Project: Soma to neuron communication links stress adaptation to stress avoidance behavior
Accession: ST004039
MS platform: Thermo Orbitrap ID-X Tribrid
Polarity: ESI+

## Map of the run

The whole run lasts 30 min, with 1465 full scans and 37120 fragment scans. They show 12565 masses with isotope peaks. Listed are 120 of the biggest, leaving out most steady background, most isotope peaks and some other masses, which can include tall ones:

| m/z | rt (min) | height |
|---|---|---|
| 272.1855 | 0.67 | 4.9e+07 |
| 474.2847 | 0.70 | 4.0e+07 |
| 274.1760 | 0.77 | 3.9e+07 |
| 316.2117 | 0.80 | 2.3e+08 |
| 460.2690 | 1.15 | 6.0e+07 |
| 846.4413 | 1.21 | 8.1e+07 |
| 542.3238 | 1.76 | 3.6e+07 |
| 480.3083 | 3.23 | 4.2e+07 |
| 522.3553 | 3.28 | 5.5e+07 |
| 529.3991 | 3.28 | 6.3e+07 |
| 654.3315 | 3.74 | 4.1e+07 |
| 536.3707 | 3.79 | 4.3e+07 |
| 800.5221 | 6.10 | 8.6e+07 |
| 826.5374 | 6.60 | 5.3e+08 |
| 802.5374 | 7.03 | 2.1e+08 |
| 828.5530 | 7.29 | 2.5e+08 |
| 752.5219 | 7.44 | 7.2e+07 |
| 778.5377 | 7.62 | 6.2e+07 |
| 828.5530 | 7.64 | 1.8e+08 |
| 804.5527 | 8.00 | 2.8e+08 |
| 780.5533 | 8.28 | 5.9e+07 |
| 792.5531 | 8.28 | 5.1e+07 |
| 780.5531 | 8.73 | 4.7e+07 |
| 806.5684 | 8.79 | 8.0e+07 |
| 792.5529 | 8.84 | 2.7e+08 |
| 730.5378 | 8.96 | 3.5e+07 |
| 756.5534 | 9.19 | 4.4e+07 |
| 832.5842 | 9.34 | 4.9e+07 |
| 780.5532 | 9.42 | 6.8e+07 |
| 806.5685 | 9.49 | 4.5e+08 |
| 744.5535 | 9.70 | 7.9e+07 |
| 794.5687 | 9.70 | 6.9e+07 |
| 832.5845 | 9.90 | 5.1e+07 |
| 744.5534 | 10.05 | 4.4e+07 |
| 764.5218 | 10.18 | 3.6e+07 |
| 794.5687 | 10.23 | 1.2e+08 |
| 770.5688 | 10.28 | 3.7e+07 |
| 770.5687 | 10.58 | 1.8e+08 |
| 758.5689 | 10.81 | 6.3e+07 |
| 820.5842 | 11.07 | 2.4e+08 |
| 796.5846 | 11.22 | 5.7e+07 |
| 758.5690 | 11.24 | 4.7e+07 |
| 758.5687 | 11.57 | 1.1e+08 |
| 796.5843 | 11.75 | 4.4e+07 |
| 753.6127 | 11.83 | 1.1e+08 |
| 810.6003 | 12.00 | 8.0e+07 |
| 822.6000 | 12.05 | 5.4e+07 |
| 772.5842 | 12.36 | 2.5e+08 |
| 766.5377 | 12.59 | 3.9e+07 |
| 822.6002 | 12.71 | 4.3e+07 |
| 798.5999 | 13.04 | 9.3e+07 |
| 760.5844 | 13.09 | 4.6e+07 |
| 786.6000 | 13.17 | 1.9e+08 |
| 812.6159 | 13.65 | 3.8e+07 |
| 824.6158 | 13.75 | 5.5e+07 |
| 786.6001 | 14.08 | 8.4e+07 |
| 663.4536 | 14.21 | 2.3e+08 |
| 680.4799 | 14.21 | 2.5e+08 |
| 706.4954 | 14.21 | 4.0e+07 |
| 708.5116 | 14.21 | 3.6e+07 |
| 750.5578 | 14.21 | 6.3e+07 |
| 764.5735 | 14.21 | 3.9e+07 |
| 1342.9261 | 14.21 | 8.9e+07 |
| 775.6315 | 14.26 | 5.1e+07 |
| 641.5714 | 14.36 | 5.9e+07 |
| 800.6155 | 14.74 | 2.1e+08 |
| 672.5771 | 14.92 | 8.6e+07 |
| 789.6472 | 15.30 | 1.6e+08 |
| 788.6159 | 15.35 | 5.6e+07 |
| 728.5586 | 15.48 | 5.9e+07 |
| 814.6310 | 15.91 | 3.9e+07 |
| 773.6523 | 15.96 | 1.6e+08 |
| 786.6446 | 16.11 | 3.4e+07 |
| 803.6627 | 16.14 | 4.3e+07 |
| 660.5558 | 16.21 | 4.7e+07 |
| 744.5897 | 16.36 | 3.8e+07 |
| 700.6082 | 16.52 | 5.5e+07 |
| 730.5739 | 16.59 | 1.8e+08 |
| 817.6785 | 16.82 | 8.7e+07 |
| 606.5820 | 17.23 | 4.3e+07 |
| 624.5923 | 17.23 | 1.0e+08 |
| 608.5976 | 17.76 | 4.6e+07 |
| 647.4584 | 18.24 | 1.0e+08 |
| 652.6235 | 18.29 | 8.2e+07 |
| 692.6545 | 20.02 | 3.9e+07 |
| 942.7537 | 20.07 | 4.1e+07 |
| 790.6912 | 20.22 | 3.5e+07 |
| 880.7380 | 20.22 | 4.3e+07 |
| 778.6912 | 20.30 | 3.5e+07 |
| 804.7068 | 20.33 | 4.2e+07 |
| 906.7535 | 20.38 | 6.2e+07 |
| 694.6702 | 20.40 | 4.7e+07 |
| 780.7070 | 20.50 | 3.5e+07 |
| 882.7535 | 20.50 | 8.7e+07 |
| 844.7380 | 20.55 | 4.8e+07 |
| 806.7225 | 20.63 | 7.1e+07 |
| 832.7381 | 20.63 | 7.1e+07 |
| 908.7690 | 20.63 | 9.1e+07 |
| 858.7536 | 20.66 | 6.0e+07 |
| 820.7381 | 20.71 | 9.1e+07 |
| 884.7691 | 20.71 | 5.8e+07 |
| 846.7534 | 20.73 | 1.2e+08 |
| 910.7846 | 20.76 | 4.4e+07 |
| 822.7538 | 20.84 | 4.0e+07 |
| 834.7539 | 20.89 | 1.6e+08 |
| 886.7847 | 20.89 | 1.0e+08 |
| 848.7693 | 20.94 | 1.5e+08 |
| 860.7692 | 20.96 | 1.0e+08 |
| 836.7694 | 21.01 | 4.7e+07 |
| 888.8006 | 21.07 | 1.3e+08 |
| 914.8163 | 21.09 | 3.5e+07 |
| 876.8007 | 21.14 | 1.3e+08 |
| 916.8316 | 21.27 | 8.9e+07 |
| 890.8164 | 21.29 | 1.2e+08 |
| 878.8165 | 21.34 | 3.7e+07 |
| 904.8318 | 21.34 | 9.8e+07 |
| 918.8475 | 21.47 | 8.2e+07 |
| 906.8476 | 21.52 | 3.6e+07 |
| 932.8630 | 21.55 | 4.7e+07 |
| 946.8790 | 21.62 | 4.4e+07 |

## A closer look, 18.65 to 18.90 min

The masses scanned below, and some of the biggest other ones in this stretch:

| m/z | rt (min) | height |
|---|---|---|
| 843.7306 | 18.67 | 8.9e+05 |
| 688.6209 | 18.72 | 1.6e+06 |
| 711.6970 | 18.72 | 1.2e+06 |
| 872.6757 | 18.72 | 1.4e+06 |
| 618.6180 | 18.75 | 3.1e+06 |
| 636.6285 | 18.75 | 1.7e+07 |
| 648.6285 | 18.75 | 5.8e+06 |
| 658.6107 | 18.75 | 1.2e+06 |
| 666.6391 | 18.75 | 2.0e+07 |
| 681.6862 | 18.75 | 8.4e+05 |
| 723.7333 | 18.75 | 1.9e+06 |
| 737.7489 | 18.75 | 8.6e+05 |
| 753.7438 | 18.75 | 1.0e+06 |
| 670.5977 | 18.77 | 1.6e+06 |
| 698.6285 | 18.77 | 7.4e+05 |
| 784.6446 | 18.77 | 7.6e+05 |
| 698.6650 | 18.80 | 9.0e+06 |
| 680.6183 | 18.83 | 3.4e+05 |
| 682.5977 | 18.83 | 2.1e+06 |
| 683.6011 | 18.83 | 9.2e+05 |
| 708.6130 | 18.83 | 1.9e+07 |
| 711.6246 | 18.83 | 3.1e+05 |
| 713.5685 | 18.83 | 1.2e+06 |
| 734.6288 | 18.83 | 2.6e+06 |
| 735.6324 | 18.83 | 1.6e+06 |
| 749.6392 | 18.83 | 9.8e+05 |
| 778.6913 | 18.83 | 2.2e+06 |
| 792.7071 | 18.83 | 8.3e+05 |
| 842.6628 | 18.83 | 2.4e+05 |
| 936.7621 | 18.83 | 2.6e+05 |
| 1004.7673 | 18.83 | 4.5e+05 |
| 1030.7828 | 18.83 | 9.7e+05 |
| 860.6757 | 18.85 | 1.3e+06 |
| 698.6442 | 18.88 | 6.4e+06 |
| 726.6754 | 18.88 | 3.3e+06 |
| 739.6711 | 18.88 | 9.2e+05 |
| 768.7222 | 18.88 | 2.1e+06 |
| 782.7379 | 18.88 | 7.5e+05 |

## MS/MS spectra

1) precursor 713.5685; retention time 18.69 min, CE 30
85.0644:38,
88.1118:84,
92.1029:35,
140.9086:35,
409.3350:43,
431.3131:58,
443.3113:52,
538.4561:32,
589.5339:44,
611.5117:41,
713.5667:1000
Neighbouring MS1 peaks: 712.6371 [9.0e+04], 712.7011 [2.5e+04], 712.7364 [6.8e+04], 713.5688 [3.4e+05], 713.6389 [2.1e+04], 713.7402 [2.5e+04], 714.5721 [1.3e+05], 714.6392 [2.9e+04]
Ion formula probably C43H78NaO6+. This ion alone may not settle the call.

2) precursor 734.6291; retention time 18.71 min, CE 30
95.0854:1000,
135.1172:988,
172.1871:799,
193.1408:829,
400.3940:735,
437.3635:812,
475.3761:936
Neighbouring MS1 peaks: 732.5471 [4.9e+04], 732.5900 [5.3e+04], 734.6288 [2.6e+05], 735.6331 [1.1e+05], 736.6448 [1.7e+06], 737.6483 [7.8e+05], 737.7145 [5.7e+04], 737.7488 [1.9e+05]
Ion formula probably C45H84NO6+. Confidence 0.77.
Annotated peaks:
- 95.0854 C7H11+
- 135.1172 C10H15+
- 400.3940 C28H50N+
- 475.3761 C30H51O4+

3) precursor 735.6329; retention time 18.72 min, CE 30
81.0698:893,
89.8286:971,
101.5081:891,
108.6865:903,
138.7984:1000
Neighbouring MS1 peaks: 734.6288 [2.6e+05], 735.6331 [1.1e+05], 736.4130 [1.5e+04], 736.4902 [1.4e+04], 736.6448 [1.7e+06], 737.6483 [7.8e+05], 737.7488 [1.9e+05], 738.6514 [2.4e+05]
Ion formula probably C45H84NO6+. What was isolated is the M+1 isotope of that ion.

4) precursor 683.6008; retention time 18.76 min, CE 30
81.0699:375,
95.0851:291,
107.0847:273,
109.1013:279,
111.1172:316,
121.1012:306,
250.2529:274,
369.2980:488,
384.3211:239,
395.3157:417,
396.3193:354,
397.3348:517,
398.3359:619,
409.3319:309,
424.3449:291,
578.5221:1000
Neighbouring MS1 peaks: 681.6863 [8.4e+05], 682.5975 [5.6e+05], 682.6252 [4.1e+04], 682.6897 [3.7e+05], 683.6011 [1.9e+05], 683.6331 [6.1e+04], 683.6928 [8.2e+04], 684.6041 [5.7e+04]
Ion formula C41H80NO6+; adduct and structure open. What was isolated is the M+1 isotope of that ion.

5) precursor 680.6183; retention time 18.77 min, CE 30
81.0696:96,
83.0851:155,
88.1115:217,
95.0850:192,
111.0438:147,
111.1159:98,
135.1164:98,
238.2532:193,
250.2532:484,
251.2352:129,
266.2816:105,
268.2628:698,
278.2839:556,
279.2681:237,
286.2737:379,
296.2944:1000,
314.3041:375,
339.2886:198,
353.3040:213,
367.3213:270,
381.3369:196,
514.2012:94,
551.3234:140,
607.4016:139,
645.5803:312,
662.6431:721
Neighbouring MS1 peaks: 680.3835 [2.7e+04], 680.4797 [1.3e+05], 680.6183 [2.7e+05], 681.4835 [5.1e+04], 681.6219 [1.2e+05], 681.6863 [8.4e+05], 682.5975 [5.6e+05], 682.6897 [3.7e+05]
Ion formula C42H82NO5+; adduct and structure open. Confidence 0.99. Likely class: Glycerolipids.
Annotated peaks:
- 81.0696 C6H9+
- 83.0851 C6H11+
- 95.0850 C7H11+
- 111.0438 C6H7O2+
- 111.1159 C8H15+
- 135.1164 C10H15+
- 238.2532 C16H32N+
- 250.2532 C17H32N+
- 268.2628 C17H34NO+
- 278.2839 C19H36N+
- 279.2681 C19H35O+
- 286.2737 C17H36NO2+
- 296.2944 C19H38NO+
- 314.3041 C19H40NO2+
- 339.2886 C21H39O3+
- 353.3040 C22H41O3+
- 645.5803 C42H77O4+ loss of H2O + NH3

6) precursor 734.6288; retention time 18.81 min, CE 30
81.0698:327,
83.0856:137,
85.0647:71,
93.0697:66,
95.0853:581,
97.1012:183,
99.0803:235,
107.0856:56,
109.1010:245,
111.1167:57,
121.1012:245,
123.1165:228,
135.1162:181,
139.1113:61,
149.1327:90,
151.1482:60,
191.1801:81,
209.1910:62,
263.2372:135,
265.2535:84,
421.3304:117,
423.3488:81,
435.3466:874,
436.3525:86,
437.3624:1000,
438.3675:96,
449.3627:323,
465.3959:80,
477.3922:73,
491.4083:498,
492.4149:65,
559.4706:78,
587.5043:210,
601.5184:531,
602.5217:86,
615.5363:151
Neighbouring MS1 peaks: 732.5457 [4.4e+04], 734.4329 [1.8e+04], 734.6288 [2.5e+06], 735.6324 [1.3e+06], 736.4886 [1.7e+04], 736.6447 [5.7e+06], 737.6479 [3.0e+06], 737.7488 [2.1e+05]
Level 3: TG 42:3 | C45H80O6 | [M+NH4]+.
Annotated peaks:
- 81.0698 C6H9+
- 83.0856 C6H11+
- 85.0647 C5H9O+
- 93.0697 C7H9+
- 95.0853 C7H11+
- 97.1012 C7H13+
- 99.0803 C6H11O+
- 107.0856 C8H11+
- 109.1010 C8H13+
- 111.1167 C8H15+
- 121.1012 C9H13+
- 123.1165 C9H15+
- 135.1162 C10H15+
- 139.1113 C9H15O+
- 149.1327 C11H17+
- 151.1482 C11H19+
- 263.2372 C18H31O+
- 421.3304 C26H45O4+
- 435.3466 C27H47O4+
- 437.3624 C27H49O4+
- 449.3627 C28H49O4+
- 477.3922 C30H53O4+
- 491.4083 C31H55O4+
- 559.4706 C36H63O4+
- 601.5184 C39H69O4+
- 615.5363 C43H69NO+•

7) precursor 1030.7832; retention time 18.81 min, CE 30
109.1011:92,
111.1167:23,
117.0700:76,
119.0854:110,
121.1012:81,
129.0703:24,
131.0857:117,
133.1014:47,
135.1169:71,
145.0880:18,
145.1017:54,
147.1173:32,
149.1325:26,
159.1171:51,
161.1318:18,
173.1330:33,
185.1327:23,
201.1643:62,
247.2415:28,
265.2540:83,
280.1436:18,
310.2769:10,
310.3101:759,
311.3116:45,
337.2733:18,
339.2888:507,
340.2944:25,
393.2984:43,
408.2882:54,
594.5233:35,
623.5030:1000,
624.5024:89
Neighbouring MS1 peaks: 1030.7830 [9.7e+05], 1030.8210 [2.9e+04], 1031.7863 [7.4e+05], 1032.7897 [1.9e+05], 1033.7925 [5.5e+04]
Likely formula C61H108NO9P ([M+H]+, ion C61H109NO9P+). Confidence 0.96.
Candidates for C61H108NO9P [M+H]+, with the chance of each:
- CCC=CCC=CCC=CCC=CCC=CCCCC(=O)OC(COC(=O)CCCCCCCC=CCCCCCCCC)COP(=O)(O)OCCNC(=O)CCCCCCCCCCCCCCCCC (0.28)
- CCC=CCC=CCC=CCC=CCC=CCCCC(=O)OCC(COP(=O)(O)OCCNC(=O)CCCCCCCCCCCCCCCCC)OC(=O)CCCCCCCC=CCCCCCCCC (0.19)
- something else (0.53)
Annotated peaks:
- 109.1011 C8H13+
- 117.0700 C9H9+
- 119.0854 C9H11+
- 121.1012 C9H13+
- 131.0857 C10H11+
- 133.1014 C10H13+
- 135.1169 C10H15+
- 145.1017 C11H13+
- 159.1171 C12H15+
- 201.1643 C15H21+
- 310.3101 C20H40NO+
- 339.2888 C21H39O3+
- 393.2984 C24H41O4+
- 408.2882 C27H38NO2+
- 623.5030 C41H67O4+

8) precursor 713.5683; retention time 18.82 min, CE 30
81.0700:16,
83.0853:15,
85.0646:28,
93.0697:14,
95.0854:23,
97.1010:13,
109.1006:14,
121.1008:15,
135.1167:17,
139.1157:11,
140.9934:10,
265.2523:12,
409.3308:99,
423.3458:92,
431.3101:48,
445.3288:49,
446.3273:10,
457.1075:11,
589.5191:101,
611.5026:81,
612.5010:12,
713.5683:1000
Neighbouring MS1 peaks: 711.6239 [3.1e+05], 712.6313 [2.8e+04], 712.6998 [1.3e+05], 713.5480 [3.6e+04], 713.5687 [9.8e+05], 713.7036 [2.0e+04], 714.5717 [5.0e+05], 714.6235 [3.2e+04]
Ion formula probably C43H78NaO6+.
Annotated peaks:
- 81.0700 C6H9+
- 83.0853 C6H11+
- 85.0646 C5H9O+
- 93.0697 C7H9+
- 95.0854 C7H11+
- 97.1010 C7H13+
- 109.1006 C8H13+
- 121.1008 C9H13+
- 135.1167 C10H15+
- 265.2523 C18H33O+
- 409.3308 C25H45O4+
- 423.3458 C26H47O4+
- 445.3288 C26H46NaO4+
- 589.5191 C38H69O4+
- 611.5026 C40H67O4+
- 713.5683 C43H78NaO6+ (precursor)

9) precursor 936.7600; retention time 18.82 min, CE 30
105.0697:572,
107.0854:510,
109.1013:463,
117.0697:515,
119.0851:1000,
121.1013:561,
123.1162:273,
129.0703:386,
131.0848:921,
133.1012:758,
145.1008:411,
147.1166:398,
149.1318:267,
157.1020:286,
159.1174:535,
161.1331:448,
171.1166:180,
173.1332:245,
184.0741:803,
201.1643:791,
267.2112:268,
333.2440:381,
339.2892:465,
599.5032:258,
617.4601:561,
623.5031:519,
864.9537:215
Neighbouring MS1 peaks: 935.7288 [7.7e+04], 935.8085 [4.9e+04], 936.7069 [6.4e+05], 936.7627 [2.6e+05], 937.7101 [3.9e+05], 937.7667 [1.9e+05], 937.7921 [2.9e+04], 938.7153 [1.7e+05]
Low-mass fragments fit 171.1166 C13H15+, 149.1318 C11H17+, 147.1166 C11H15+, 145.1008 C11H13+, 133.1012 C10H13+, 131.0848 C10H11+, 123.1162 C9H15+, 121.1013 C9H13+, 119.0851 C9H11+, 117.0697 C9H9+, 109.1013 C8H13+, 107.0854 C8H11+, 105.0697 C8H9+. The spectrum may be mixed.

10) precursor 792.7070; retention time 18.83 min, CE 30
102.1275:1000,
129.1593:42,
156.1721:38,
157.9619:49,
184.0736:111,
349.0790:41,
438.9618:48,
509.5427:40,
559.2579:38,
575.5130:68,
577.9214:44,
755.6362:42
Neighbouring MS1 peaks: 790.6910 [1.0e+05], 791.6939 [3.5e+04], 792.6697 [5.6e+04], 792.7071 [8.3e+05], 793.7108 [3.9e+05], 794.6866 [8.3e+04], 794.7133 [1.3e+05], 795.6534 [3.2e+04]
Ion formula probably C49H94NO6+. A better scan would help confirm this. Confidence 0.83.
Annotated peaks:
- 102.1275 C6H16N+

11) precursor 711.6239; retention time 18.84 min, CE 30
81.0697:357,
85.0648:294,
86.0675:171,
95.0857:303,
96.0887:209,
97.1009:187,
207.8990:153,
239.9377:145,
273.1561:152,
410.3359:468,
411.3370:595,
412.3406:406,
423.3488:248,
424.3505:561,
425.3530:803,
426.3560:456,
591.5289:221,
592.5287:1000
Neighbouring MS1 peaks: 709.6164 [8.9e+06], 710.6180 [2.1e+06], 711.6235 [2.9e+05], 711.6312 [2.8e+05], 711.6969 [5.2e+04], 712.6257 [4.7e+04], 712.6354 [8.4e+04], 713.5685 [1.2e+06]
Ion formula C42H83N2O6+; adduct and structure open. This ion alone may not settle the call. Confidence 0.94.
Annotated peaks:
- 81.0697 C6H9+
- 85.0648 C5H9O+
- 95.0857 C7H11+
- 97.1009 C7H13+
- 412.3406 C24H46NO4+
- 426.3560 C25H48NO4+
- 591.5289 C33H71N2O6+
- 592.5287 C37H70NO4+

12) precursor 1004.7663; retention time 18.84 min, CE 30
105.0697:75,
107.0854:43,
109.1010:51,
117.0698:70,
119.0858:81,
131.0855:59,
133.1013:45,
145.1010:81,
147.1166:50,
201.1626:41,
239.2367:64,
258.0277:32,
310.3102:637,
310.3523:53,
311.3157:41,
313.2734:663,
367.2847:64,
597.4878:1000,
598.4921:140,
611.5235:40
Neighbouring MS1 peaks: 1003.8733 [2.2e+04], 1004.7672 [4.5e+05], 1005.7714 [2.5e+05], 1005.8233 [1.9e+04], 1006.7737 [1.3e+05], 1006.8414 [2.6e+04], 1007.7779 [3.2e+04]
Likely formula C59H106NO9P ([M+H]+, ion C59H107NO9P+). Confidence 0.97.
Candidates for C59H106NO9P [M+H]+, with the chance of each:
- CCC=CCC=CCC=CCC=CCC=CCCCC(=O)OC(COC(=O)CCCCCCCCCCCCCCC)COP(=O)(O)OCCNC(=O)CCCCCCCCCCCCCCCCC (0.27)
- CCC=CCC=CCC=CCC=CCC=CCCCC(=O)OCC(COP(=O)(O)OCCNC(=O)CCCCCCCCCCCCCCCCC)OC(=O)CCCCCCCCCCCCCCC (0.22)
- something else (0.51)
Annotated peaks:
- 105.0697 C8H9+
- 107.0854 C8H11+
- 109.1010 C8H13+
- 117.0698 C9H9+
- 119.0858 C9H11+
- 131.0855 C10H11+
- 133.1013 C10H13+
- 145.1010 C11H13+
- 147.1166 C11H15+
- 201.1626 C15H21+
- 239.2367 C16H31O+
- 310.3102 C20H40NO+
- 313.2734 C19H37O3+
- 597.4878 C39H65O4+
- 611.5235 C37H71O6+

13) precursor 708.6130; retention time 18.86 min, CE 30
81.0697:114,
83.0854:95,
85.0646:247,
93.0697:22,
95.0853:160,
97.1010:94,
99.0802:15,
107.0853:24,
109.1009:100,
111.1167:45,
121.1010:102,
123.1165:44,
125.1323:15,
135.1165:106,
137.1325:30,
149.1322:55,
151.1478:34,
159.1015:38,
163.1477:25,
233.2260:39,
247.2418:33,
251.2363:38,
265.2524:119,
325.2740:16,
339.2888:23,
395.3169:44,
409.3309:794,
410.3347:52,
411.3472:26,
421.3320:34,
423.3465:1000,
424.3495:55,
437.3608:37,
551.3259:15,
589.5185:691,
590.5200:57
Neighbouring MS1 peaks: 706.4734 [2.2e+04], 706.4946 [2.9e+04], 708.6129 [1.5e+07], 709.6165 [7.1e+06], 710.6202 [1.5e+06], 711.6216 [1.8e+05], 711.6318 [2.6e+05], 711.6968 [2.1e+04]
Ion formula probably C43H82NO6+.
Annotated peaks:
- 81.0697 C6H9+
- 83.0854 C6H11+
- 85.0646 C5H9O+
- 95.0853 C7H11+
- 97.1010 C7H13+
- 109.1009 C8H13+
- 111.1167 C8H15+
- 121.1010 C9H13+
- 123.1165 C9H15+
- 135.1165 C10H15+
- 149.1322 C11H17+
- 265.2524 C18H33O+
- 409.3309 C25H45O4+
- 423.3465 C26H47O4+
- 589.5185 C38H69O4+

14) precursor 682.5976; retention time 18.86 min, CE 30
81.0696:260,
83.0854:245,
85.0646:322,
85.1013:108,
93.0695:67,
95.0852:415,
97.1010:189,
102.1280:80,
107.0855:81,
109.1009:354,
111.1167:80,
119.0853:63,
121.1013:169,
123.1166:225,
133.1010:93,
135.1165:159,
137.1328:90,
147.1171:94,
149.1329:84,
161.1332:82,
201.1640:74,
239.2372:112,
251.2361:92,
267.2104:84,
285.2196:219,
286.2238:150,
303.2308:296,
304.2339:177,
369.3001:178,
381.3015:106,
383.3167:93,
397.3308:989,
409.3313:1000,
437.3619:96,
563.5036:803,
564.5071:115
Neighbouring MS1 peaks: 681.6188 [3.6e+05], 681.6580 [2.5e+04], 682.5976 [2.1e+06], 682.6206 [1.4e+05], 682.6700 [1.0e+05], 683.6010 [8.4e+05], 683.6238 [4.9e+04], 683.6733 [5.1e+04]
Ion formula C41H80NO6+; adduct and structure open. Confidence 0.98.
Annotated peaks:
- 81.0696 C6H9+
- 83.0854 C6H11+
- 85.0646 C5H9O+
- 85.1013 C6H13+
- 93.0695 C7H9+
- 95.0852 C7H11+
- 97.1010 C7H13+
- 107.0855 C8H11+
- 109.1009 C8H13+
- 111.1167 C8H15+
- 119.0853 C9H11+
- 121.1013 C9H13+
- 123.1166 C9H15+
- 133.1010 C10H13+
- 135.1165 C10H15+
- 137.1328 C10H17+
- 147.1171 C11H15+
- 149.1329 C11H17+
- 201.1640 C15H21+
- 239.2372 C16H31O+
- 251.2361 C17H31O+
- 267.2104 C20H27+
- 303.2308 C20H31O2+
- 369.3001 C22H41O4+
- 397.3308 C24H45O4+
- 409.3313 C25H45O4+
- 437.3619 C27H49O4+
- 563.5036 C36H67O4+

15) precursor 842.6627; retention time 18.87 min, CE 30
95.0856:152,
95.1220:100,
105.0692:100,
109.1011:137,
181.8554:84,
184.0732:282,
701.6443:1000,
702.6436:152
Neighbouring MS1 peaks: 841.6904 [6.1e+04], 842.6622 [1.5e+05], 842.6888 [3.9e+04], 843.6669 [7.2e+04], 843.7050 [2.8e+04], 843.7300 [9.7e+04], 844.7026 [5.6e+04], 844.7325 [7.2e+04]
Ion formula C48H93NO8P+; adduct and structure open. Confidence 0.99. Likely class: Glycerophospholipids.
Annotated peaks:
- 95.0856 C7H11+
- 105.0692 C8H9+
- 109.1011 C8H13+
- 184.0732 C5H15NO4P+
- 701.6443 C46H85O4+

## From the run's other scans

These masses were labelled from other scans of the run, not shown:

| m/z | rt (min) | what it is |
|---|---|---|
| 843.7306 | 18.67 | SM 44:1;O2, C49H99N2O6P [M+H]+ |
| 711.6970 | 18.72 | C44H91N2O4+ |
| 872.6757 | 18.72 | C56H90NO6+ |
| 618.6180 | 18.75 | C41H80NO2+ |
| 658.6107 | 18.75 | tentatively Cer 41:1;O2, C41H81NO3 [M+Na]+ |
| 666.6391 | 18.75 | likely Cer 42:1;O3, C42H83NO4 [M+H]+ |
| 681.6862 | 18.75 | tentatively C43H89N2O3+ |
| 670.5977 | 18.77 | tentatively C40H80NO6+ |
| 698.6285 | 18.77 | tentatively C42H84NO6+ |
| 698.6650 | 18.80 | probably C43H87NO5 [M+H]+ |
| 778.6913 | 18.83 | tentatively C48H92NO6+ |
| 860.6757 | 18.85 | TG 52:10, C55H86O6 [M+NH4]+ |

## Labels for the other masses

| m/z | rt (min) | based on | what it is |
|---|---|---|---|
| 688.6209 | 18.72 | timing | probably [M+Na]+ of the molecule that gives 666.6391 (likely Cer 42:1;O3) |
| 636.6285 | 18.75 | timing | probably [M+H]+ of the molecule that gives 658.6107 (tentatively Cer 41:1;O2) |
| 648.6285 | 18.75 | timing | probably [M+H-H2O]+ of the molecule that gives 666.6391 (likely Cer 42:1;O3) |
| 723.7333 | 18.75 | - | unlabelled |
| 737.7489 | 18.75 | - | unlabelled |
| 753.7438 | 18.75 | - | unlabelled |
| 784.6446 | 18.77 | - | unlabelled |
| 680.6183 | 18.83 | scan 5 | C42H82NO5+ |
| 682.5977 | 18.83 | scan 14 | C41H80NO6+ |
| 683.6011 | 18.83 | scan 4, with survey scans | probably an isotope peak of 682.5977 |
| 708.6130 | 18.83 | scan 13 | tentatively C43H82NO6+ |
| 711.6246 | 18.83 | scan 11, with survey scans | probably an isotope peak of 708.6130, and not the ion that its scan alone suggests |
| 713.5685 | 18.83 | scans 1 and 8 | tentatively C43H78NaO6+ |
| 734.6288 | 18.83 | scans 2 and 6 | TG 42:3, C45H80O6 [M+NH4]+ |
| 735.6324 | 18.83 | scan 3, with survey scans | probably an isotope peak of 734.6288 |
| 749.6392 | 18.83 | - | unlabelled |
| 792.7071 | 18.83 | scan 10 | tentatively C49H94NO6+ |
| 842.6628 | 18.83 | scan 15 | C48H93NO8P+ |
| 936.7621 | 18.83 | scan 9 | unlabelled |
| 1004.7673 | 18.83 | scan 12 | probably C59H106NO9P [M+H]+ |
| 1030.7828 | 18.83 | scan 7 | probably C61H108NO9P [M+H]+ |
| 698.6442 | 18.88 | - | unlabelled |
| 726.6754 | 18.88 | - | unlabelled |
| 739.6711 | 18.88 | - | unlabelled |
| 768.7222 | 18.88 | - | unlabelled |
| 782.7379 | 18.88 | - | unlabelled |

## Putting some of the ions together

- At 18.75 min, 3 masses probably come from one molecule, likely Cer 42:1;O3 (C42H83NO4): 666.6391 [M+H]+, 688.6209 [M+Na]+ and 648.6285 [M+H-H2O]+.
- At 18.75 min, 2 masses probably come from one molecule, tentatively Cer 41:1;O2 (C41H81NO3): 658.6107 [M+Na]+ and 636.6285 [M+H]+.